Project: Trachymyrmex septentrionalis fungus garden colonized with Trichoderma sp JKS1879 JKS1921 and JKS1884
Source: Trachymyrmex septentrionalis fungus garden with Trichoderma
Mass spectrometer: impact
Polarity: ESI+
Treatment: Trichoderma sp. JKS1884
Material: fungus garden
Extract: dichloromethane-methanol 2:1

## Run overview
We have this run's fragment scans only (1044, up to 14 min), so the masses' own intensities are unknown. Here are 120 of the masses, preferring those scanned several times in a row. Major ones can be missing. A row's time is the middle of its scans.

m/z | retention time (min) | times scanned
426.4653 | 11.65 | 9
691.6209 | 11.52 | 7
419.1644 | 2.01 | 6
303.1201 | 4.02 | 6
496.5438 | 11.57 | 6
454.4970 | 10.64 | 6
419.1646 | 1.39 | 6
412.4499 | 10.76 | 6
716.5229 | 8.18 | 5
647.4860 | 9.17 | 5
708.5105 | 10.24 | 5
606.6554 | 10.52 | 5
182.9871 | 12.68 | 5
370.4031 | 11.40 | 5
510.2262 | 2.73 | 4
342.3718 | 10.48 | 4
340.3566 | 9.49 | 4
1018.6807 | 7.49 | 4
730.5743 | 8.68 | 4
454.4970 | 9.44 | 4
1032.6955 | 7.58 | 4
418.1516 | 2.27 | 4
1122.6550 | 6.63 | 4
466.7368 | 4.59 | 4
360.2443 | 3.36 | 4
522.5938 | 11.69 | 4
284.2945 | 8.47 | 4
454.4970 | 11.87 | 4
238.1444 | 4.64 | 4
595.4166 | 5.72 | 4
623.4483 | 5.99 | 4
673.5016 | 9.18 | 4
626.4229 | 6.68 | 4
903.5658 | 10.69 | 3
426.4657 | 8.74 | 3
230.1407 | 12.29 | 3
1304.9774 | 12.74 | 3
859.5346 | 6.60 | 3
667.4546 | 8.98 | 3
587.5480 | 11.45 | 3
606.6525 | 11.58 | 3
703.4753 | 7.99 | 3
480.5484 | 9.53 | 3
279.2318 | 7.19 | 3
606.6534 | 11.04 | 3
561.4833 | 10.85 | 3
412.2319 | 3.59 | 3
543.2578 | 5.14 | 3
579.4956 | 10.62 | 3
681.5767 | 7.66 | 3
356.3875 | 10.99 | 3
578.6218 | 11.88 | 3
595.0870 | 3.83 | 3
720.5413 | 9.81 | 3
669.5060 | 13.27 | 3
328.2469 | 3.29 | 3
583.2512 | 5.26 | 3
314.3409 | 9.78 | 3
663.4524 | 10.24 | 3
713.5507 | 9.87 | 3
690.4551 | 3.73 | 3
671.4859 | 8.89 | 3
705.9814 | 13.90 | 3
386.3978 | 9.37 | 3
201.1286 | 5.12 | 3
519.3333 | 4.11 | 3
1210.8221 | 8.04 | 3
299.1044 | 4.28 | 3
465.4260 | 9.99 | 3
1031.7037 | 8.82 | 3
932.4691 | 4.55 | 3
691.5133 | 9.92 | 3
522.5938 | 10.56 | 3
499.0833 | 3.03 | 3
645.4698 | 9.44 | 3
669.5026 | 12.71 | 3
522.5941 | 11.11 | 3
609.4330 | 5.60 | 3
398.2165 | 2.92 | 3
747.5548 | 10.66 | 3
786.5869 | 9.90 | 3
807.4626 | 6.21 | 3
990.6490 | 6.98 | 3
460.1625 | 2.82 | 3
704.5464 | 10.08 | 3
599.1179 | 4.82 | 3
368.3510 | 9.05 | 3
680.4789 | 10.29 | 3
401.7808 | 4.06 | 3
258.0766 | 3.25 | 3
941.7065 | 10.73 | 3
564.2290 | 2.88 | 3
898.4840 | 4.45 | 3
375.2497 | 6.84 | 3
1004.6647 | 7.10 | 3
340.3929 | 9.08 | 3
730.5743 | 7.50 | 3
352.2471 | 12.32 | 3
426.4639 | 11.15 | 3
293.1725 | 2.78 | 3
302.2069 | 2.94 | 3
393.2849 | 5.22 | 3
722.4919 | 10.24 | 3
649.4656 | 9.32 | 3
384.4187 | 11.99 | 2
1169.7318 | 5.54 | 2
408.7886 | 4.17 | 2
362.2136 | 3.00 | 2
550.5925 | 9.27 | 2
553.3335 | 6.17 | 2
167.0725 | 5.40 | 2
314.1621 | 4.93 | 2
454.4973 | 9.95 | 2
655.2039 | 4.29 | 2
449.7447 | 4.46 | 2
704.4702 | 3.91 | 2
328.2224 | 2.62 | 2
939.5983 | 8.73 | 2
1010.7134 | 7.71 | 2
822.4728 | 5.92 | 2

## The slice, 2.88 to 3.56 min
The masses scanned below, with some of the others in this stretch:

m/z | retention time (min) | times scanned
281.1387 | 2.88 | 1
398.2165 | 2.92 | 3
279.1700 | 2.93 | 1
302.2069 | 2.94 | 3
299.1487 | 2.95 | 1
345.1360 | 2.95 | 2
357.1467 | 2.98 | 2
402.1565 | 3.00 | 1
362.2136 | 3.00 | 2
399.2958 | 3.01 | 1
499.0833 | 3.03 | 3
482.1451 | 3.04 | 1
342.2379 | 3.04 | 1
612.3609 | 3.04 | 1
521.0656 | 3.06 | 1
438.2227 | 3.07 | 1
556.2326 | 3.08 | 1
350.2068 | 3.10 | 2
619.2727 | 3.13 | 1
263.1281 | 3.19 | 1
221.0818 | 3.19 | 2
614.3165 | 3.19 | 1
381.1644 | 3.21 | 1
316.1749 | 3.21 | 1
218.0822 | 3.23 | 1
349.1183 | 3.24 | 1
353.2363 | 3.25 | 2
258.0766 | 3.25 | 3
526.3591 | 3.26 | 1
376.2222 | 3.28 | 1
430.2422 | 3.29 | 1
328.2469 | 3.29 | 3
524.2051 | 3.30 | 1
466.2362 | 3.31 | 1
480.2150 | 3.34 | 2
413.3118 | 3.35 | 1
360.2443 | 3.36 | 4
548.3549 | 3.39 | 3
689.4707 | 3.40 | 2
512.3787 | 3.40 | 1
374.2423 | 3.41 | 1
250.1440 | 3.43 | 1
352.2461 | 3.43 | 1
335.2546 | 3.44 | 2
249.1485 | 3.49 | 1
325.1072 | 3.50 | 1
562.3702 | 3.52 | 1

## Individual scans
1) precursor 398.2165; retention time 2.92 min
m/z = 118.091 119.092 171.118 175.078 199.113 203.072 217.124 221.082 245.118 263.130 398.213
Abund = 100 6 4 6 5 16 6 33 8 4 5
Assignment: Ion formula probably C20H32NO7+. Some main peaks are unassigned, so the spectrum may be mixed.

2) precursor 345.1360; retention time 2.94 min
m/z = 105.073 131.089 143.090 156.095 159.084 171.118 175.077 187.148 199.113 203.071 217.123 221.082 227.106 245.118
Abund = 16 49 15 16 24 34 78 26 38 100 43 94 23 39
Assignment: Small ions: 171.118 C13H15+.

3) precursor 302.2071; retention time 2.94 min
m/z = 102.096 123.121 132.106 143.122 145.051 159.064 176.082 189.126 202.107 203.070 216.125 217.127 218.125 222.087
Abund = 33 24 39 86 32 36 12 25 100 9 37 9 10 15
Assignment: Likely formula C14H27N3O4 ([M+H]+, ion C14H28N3O4+). A better scan would help confirm this. Confidence 0.86.
Structure candidates for C14H27N3O4 [M+H]+, most likely first: 0.11 Gly-Ile-Ile, CCC(C)C(NC(=O)C(NC(=O)CN)C(C)CC)C(=O)O | 0.08 Gly-Ile-Leu, CCC(C)C(NC(=O)CN)C(=O)NC(CC(C)C)C(=O)O | 0.07 Gly-Leu-Leu, CC(C)CC(NC(=O)C(CC(C)C)NC(=O)CN)C(=O)O | 0.06 Gly-Leu-Ile, CCC(C)C(NC(=O)C(CC(C)C)NC(=O)CN)C(=O)O | 0.04 Ala-Val-Ile, CCC(C)C(NC(=O)C(NC(=O)C(C)N)C(C)C)C(=O)O | 0.64 other
Fragment ions: m/z 216.125 C10H18NO4+ (C4H10N2 lost) | m/z 202.107 C9H16NO4+ | m/z 189.126 C11H15N3+• | m/z 145.051 C6H9O4+

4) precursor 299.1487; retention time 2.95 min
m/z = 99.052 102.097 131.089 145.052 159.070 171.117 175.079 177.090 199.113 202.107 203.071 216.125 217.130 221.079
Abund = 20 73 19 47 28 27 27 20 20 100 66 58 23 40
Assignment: Ion formula C15H23O6+; adduct and structure open. Some main peaks are unassigned, so the spectrum may be mixed.

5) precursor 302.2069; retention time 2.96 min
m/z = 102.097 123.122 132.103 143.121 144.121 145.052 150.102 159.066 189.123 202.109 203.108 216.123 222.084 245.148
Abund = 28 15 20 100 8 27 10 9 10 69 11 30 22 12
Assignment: Ion formula C14H28N3O4+; adduct and structure open. A better scan would help confirm this.

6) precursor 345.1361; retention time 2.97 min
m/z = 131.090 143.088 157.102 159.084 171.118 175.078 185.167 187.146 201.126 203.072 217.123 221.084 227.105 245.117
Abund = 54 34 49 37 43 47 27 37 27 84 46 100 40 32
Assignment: Small ions: 171.118 C13H15+, 157.102 C12H13+.

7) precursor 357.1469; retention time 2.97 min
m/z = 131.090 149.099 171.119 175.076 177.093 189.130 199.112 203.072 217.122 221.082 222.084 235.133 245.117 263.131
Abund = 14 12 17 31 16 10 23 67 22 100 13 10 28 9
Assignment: Small ions: 171.119 C13H15+. Ranked ion formulas (unconfirmed): C14H27ClN4NaOS+, score 0.08.

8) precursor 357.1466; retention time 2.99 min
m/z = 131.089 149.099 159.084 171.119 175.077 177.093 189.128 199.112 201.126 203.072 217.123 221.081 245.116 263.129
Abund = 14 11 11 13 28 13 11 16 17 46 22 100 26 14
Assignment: Ranked ion formulas (unconfirmed): C16H25N2O5S+, score 0.19.

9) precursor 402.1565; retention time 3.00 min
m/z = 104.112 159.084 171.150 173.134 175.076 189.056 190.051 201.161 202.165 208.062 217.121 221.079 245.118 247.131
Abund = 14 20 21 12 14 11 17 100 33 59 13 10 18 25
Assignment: Ion formula probably C18H28NO7S+. A better scan would help confirm this.

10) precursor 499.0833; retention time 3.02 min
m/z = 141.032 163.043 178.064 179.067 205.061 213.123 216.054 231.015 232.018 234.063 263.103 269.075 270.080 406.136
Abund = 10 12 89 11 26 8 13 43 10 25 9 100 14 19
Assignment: Reads as calcium adduct ion (CaC16H24N2O12Na+). Confidence 0.50.

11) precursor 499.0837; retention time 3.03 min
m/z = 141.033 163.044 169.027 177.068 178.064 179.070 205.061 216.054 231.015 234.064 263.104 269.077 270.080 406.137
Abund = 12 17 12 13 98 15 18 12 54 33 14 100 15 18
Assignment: Reads as calcium adduct ion (CaC16H24N2O12Na+). Confidence 0.50.

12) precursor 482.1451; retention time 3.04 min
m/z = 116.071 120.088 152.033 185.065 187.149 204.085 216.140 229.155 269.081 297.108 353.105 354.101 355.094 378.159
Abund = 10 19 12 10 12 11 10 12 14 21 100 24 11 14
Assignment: Precursor loses C5H7NO3 to 353.105. Small ions: 116.071 C5H10NO2+.

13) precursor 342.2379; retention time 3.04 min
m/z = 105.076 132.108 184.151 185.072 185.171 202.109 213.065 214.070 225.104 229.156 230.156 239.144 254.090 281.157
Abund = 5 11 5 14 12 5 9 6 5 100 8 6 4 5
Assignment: Likely formula C17H31N3O4 ([M+H]+, ion C17H32N3O4+). Confidence 0.90.
Structure candidates for C17H31N3O4 [M+H]+, most likely first: 0.18 diprotin A, CCC(C)C(N)C(=O)N1CCCC1C(=O)NC(C(=O)O)C(C)CC | 0.82 other
Fragment ions: m/z 229.156 C11H21N2O3+ | m/z 202.109 C9H16NO4+ | m/z 185.072 C11H9N2O+

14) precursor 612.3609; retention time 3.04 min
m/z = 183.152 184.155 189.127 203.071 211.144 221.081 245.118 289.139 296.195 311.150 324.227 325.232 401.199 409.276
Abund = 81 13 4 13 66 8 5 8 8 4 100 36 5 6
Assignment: Ion formula probably C29H50N5O9+. Confidence 0.51.
Fragment ions: m/z 324.227 C12H30N5O5+ | m/z 296.195 C10H26N5O5+ | m/z 245.118 C15H17O3+ | m/z 221.081 C12H13O4+ | m/z 203.071 C12H11O3+

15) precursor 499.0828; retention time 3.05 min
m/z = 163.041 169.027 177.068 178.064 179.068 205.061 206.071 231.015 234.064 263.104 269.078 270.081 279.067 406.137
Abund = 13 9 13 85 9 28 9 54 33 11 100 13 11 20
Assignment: Reads as calcium adduct ion (CaC16H24N2O12Na+). Confidence 0.50.

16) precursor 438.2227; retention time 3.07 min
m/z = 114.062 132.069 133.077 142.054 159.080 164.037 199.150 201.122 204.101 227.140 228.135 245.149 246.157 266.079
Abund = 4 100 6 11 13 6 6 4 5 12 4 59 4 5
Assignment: Likely formula C21H31N3O7 ([M+H]+, ion C21H32N3O7+). Confidence 0.90.
Fragment ions: m/z 266.079 C11H12N3O5+ | m/z 245.149 C11H21N2O4+ | m/z 227.140 C11H19N2O3+ | m/z 199.150 C15H19+ | m/z 159.080 C9H9N3+• | m/z 142.054 C9H6N2+• | m/z 133.077 C8H9N2+ | m/z 132.069 C8H8N2+•

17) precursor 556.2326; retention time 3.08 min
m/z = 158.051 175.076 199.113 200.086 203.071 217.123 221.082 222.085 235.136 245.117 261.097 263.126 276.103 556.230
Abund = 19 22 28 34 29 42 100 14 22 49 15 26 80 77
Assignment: Unassigned.

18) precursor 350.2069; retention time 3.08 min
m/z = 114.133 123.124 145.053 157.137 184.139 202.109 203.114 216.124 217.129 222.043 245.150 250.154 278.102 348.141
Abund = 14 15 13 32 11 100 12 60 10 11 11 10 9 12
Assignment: Likely formula C18H27N3O4 ([M+H]+, ion C18H28N3O4+). A better scan would help confirm this. Confidence 0.77.
Fragment ions: m/z 245.150 C11H21N2O4+ | m/z 216.124 C10H18NO4+ | m/z 202.109 C9H16NO4+ | m/z 145.053 C9H7NO+•

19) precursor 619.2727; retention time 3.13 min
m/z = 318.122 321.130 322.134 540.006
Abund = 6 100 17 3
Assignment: Ion formula C30H44NaO12+; adduct and structure open. Confidence 0.91.

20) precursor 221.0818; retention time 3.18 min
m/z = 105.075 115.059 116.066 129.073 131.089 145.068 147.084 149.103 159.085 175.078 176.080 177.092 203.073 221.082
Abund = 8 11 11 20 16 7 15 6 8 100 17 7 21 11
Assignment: Likely formula C12H12O4 ([M+H]+, ion C12H13O4+). Confidence 0.70.
Fragment ions: m/z 221.082 C12H13O4+ (precursor) | m/z 203.073 C12H11O3+ (H2O lost) | m/z 177.092 C11H13O2+ (CO2 lost) | m/z 175.078 C11H11O2+ (CH2O2 lost)

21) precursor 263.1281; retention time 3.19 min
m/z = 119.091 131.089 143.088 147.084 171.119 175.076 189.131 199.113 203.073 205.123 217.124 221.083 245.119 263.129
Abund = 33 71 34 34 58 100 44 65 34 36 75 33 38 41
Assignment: Likely formula C15H18O4 ([M+H]+, ion C15H19O4+). Confidence 0.70.
Fragment ions: m/z 263.129 C15H19O4+ (precursor) | m/z 245.119 C15H17O3+ (H2O lost) | m/z 221.083 C12H13O4+ (C3H6 lost) | m/z 217.124 C14H17O2+ (CH2O2 lost) | m/z 205.123 C13H17O2+ (C2H2O2 lost) | m/z 199.113 C14H15O+ (CH2O2 + H2O lost) | m/z 175.076 C11H11O2+ (C4H8O2 lost) | m/z 171.119 C13H15+ (C2H4O4 lost)

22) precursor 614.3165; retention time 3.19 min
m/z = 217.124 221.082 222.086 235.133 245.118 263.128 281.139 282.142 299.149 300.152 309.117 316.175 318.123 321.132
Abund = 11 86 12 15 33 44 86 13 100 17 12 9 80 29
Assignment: Ion formula probably C30H48NO12+. Confidence 0.84.
Fragment ions: m/z 321.132 C24H17O+ | m/z 318.123 C13H20NO8+ | m/z 316.175 C15H26NO6+ | m/z 309.117 C22H15NO+• | m/z 299.149 C15H23O6+ | m/z 281.139 C15H21O5+ | m/z 263.128 C15H19O4+ | m/z 245.118 C15H17O3+ | m/z 235.133 C14H19O3+ | m/z 221.082 C12H13O4+ | m/z 217.124 C14H17O2+

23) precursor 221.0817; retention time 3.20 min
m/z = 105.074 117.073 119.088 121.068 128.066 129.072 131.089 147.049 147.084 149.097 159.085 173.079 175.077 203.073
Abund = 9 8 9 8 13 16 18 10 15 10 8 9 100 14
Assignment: Ion formula probably C12H13O4+. Confidence 0.71.
Fragment ions: m/z 203.073 C12H11O3+ (H2O lost) | m/z 175.077 C11H11O2+ (CH2O2 lost) | m/z 149.097 C10H13O+ (C2O3 lost)

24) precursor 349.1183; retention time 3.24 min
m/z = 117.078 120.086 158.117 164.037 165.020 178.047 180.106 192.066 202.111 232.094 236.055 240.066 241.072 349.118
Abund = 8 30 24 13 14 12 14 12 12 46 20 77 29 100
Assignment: Ion formula C20H17N2O4+; adduct and structure open. A better scan would help confirm this.

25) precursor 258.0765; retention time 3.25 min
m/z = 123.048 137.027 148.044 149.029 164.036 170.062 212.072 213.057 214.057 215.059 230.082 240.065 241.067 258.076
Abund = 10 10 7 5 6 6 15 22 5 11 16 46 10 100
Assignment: Likely formula C14H11NO4 ([M+H]+, ion C14H12NO4+). Confidence 0.98.
Structure candidates for C14H11NO4 [M+H]+, most likely first: 0.15 Clitocybin A, O=C1c2cc(O)cc(O)c2CN1c1ccc(O)cc1 | 0.85 other
Fragment ions: m/z 258.076 C14H12NO4+ (precursor) | m/z 240.065 C14H10NO3+ (H2O lost) | m/z 230.082 C13H12NO3+ (CO lost) | m/z 215.059 C12H9NO3+• | m/z 213.057 C13H9O3+ (CH3NO lost) | m/z 212.072 C13H10NO2+ (CH2O2 lost) | m/z 170.062 C11H8NO+ (C3H4O3 lost) | m/z 164.036 C8H6NO3+ (C6H6O lost)

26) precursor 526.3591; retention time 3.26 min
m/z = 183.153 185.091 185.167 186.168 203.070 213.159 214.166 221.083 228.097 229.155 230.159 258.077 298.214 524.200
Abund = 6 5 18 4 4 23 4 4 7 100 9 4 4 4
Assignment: Likely formula C26H47N5O6 ([M+H]+, ion C26H48N5O6+). Confidence 0.86.
Fragment ions: m/z 298.214 C15H28N3O3+ | m/z 228.097 C9H14N3O4+ | m/z 185.167 C10H21N2O+

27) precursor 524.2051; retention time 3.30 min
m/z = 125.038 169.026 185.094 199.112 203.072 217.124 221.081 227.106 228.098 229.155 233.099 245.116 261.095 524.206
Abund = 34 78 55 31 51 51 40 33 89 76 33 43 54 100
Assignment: Unknown.

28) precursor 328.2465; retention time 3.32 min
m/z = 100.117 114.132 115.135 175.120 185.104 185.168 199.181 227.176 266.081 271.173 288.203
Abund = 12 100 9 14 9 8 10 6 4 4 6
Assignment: Ion formula probably C18H34NO4+. This spectrum alone may not be enough to confirm it. Some main peaks are unassigned, so the spectrum may be mixed.

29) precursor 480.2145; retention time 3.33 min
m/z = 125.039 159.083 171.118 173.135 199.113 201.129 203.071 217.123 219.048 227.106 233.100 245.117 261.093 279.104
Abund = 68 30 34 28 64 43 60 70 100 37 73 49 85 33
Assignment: Small ions: 171.118 C13H15+.

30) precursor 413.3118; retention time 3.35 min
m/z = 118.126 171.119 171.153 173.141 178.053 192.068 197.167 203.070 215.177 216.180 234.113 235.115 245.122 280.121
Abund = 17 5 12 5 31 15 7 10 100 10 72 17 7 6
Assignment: Likely formula C21H40N4O4 ([M+H]+, ion C21H41N4O4+).

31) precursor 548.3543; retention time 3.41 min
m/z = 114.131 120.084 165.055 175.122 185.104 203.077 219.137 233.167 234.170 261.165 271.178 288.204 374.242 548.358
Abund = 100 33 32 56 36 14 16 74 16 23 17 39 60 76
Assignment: Ion formula probably C27H46N7O5+. Confidence 0.58.
Fragment ions: m/z 548.358 C27H46N7O5+ (precursor) | m/z 374.242 C16H32N5O5+ | m/z 288.204 C12H26N5O3+ | m/z 271.178 C12H23N4O3+ | m/z 261.165 C20H21+ | m/z 233.167 C14H21N2O+ | m/z 219.137 C10H15N6+ | m/z 185.104 C7H13N4O2+ | m/z 165.055 C9H9O3+

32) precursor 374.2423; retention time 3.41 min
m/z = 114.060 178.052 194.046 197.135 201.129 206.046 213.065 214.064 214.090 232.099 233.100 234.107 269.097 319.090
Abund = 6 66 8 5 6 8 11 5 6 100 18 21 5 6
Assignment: Ion formula probably C21H32N3O3+. This ion alone may not settle the call. Confidence 0.52.
Fragment ions: m/z 232.099 C13H14NO3+ | m/z 201.129 C14H17O+ | m/z 197.135 C15H17+ | m/z 178.052 C9H8NO3+

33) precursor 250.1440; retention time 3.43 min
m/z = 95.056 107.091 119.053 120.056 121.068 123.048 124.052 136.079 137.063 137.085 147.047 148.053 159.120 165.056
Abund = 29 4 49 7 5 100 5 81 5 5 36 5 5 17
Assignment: Ion formula C14H20NO3+; adduct and structure open. Some main peaks are unassigned, so the spectrum may be mixed.

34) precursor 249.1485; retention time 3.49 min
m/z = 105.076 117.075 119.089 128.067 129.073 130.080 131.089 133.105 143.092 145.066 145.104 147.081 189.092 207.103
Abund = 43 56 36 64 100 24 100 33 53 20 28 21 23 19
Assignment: Likely formula C15H20O3 ([M+H]+, ion C15H21O3+). Some main peaks are unassigned, so the spectrum may be mixed.

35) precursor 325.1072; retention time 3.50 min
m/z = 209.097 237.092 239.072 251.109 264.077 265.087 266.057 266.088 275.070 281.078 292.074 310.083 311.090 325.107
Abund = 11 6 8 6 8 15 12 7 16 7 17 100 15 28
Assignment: Likely formula C19H16O5 ([M+H]+, ion C19H17O5+). Confidence 0.82.
Fragment ions: m/z 325.107 C19H17O5+ (precursor) | m/z 310.083 C18H14O5+• | m/z 292.074 C18H12O4+• | m/z 275.070 C18H11O3+ | m/z 266.057 C16H10O4+• | m/z 265.087 C17H13O3+ (C2H4O2 lost) | m/z 251.109 C17H15O2+ (C2H2O3 lost) | m/z 239.072 C15H11O3+ (C4H6O2 lost) | m/z 237.092 C16H13O2+ (C3H4O3 lost) | m/z 209.097 C15H13O+

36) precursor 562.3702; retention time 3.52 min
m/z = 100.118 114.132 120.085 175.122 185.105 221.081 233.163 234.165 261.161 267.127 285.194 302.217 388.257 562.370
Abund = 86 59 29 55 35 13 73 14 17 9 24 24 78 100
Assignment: Ion formula probably C28H48N7O5+. Confidence 0.69.
Fragment ions: m/z 562.370 C28H48N7O5+ (precursor) | m/z 388.257 C17H34N5O5+ | m/z 285.194 C13H25N4O3+ | m/z 261.161 C15H21N2O2+ | m/z 233.163 C9H21N4O3+ | m/z 185.105 C7H13N4O2+

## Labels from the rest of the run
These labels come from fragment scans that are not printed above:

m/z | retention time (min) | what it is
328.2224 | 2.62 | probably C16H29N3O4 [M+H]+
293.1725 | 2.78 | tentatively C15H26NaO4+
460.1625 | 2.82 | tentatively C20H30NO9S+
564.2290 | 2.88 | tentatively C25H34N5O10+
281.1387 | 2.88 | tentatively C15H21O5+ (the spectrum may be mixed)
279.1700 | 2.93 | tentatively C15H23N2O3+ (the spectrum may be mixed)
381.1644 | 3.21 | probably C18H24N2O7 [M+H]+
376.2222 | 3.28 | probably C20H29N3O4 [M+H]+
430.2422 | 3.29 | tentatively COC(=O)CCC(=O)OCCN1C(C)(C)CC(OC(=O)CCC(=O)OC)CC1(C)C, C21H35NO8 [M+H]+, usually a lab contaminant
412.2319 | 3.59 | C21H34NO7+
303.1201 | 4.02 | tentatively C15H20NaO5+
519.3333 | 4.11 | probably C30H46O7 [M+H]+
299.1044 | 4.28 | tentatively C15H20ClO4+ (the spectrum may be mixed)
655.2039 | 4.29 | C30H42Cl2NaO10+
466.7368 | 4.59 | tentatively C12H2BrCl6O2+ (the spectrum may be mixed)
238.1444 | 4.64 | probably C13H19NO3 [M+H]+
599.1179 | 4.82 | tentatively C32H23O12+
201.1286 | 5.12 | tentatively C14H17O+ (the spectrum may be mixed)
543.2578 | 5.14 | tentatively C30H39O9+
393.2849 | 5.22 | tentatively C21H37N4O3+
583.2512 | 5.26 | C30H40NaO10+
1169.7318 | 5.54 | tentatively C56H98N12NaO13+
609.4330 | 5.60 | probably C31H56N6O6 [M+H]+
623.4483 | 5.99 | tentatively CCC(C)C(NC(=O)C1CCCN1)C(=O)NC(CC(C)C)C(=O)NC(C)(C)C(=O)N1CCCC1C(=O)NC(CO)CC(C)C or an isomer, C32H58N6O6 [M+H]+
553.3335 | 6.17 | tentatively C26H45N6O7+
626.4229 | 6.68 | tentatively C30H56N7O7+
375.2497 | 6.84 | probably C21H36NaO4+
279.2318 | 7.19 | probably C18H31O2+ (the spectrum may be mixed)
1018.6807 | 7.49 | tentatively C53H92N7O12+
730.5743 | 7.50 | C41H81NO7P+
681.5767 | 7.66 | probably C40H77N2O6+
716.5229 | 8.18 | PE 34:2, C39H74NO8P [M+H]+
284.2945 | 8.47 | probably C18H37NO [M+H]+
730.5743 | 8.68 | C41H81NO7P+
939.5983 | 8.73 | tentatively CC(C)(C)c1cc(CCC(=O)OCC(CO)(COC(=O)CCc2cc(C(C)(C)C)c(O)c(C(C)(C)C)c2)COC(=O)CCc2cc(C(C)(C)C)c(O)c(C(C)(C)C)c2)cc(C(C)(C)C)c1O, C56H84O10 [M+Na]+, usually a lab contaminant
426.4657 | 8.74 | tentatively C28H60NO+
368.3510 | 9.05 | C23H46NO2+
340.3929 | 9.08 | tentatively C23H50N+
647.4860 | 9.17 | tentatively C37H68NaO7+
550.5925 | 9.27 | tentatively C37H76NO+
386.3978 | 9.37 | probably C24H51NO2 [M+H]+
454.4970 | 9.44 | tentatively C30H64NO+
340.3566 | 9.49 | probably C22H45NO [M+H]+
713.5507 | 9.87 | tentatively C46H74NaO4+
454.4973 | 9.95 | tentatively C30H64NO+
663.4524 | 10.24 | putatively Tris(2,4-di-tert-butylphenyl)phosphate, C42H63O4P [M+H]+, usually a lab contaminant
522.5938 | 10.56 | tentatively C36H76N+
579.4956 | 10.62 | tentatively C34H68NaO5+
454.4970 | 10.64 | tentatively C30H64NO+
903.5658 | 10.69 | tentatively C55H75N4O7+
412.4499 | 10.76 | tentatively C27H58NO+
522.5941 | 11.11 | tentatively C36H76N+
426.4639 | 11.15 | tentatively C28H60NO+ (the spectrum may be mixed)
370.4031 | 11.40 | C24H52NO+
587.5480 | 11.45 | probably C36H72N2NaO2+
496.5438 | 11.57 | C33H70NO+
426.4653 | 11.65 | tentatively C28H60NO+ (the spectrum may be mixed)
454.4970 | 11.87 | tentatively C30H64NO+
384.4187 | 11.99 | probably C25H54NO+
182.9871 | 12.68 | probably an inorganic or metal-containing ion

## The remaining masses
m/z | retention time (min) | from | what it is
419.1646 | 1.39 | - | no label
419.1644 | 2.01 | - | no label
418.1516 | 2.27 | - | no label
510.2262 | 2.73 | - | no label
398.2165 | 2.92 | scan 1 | tentatively C20H32NO7+ (the spectrum may be mixed)
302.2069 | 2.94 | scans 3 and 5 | probably C14H27N3O4 [M+H]+
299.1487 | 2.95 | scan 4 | probably C15H23O6+ (the spectrum may be mixed)
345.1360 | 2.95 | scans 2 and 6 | no label
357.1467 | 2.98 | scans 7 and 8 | no label
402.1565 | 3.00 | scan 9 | tentatively C18H28NO7S+
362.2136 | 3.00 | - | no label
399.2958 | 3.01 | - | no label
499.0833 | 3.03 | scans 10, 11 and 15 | probably a calcium adduct ion
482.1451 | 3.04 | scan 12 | no label
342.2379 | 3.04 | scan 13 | probably C17H31N3O4 [M+H]+
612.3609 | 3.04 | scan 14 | tentatively C29H50N5O9+
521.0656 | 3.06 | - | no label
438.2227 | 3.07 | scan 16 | probably C21H31N3O7 [M+H]+
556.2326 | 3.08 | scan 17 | no label
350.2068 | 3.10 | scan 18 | probably C18H27N3O4 [M+H]+
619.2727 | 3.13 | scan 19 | C30H44NaO12+
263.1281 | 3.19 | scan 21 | probably C15H18O4 [M+H]+
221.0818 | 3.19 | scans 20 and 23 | probably C12H12O4 [M+H]+
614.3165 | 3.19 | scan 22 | tentatively C30H48NO12+
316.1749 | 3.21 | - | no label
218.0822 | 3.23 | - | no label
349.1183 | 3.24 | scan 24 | probably C20H17N2O4+
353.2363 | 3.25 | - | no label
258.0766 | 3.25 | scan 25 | probably C14H11NO4 [M+H]+
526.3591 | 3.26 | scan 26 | probably C26H47N5O6 [M+H]+
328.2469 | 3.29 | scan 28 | tentatively C18H34NO4+ (the spectrum may be mixed)
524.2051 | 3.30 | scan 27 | no label
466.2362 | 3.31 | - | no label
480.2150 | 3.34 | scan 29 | no label
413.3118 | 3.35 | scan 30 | probably C21H40N4O4 [M+H]+
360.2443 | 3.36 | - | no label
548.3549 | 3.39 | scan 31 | tentatively C27H46N7O5+
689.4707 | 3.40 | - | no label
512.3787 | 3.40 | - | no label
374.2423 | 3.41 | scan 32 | tentatively C21H32N3O3+
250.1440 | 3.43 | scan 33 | probably C14H20NO3+ (the spectrum may be mixed)
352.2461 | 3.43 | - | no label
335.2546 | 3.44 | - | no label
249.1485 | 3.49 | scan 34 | probably C15H20O3 [M+H]+ (the spectrum may be mixed)
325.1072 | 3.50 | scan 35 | probably C19H16O5 [M+H]+
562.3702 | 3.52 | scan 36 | tentatively C28H48N7O5+
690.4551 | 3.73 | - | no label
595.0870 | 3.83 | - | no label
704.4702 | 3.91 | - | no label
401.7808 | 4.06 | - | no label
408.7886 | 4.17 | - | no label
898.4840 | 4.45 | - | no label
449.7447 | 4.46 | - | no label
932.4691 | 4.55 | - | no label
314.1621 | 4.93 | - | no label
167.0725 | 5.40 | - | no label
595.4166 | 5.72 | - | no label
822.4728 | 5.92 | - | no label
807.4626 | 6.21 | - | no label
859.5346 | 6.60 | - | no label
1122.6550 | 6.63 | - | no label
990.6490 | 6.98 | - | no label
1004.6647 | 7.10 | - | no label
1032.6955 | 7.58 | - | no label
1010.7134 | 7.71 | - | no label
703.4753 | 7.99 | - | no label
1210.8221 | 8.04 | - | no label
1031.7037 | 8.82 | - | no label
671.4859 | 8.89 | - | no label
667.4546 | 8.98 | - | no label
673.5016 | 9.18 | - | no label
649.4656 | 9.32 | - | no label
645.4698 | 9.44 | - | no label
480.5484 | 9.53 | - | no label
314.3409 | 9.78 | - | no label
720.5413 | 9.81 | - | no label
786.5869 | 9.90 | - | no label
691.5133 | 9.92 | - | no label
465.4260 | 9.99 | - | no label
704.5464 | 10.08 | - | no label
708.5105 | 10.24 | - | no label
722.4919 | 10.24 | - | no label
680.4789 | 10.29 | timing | probably [M+NH4]+ of the molecule that gives 663.4524 (putatively Tris(2,4-di-tert-butylphenyl)phosphate), usually a lab contaminant
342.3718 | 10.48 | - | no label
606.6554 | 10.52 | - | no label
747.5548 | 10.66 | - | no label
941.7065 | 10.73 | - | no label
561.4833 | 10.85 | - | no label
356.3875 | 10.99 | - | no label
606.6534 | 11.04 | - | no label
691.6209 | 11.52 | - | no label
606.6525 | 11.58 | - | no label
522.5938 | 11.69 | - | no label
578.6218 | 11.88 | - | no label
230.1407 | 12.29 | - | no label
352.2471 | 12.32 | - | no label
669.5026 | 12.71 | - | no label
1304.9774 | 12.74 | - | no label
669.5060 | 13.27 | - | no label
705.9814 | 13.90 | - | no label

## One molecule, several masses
- At 10.24 min, 2 masses probably come from one molecule, putatively Tris(2,4-di-tert-butylphenyl)phosphate (C42H63O4P), usually a lab contaminant: 663.4524 [M+H]+ and 680.4789 [M+NH4]+.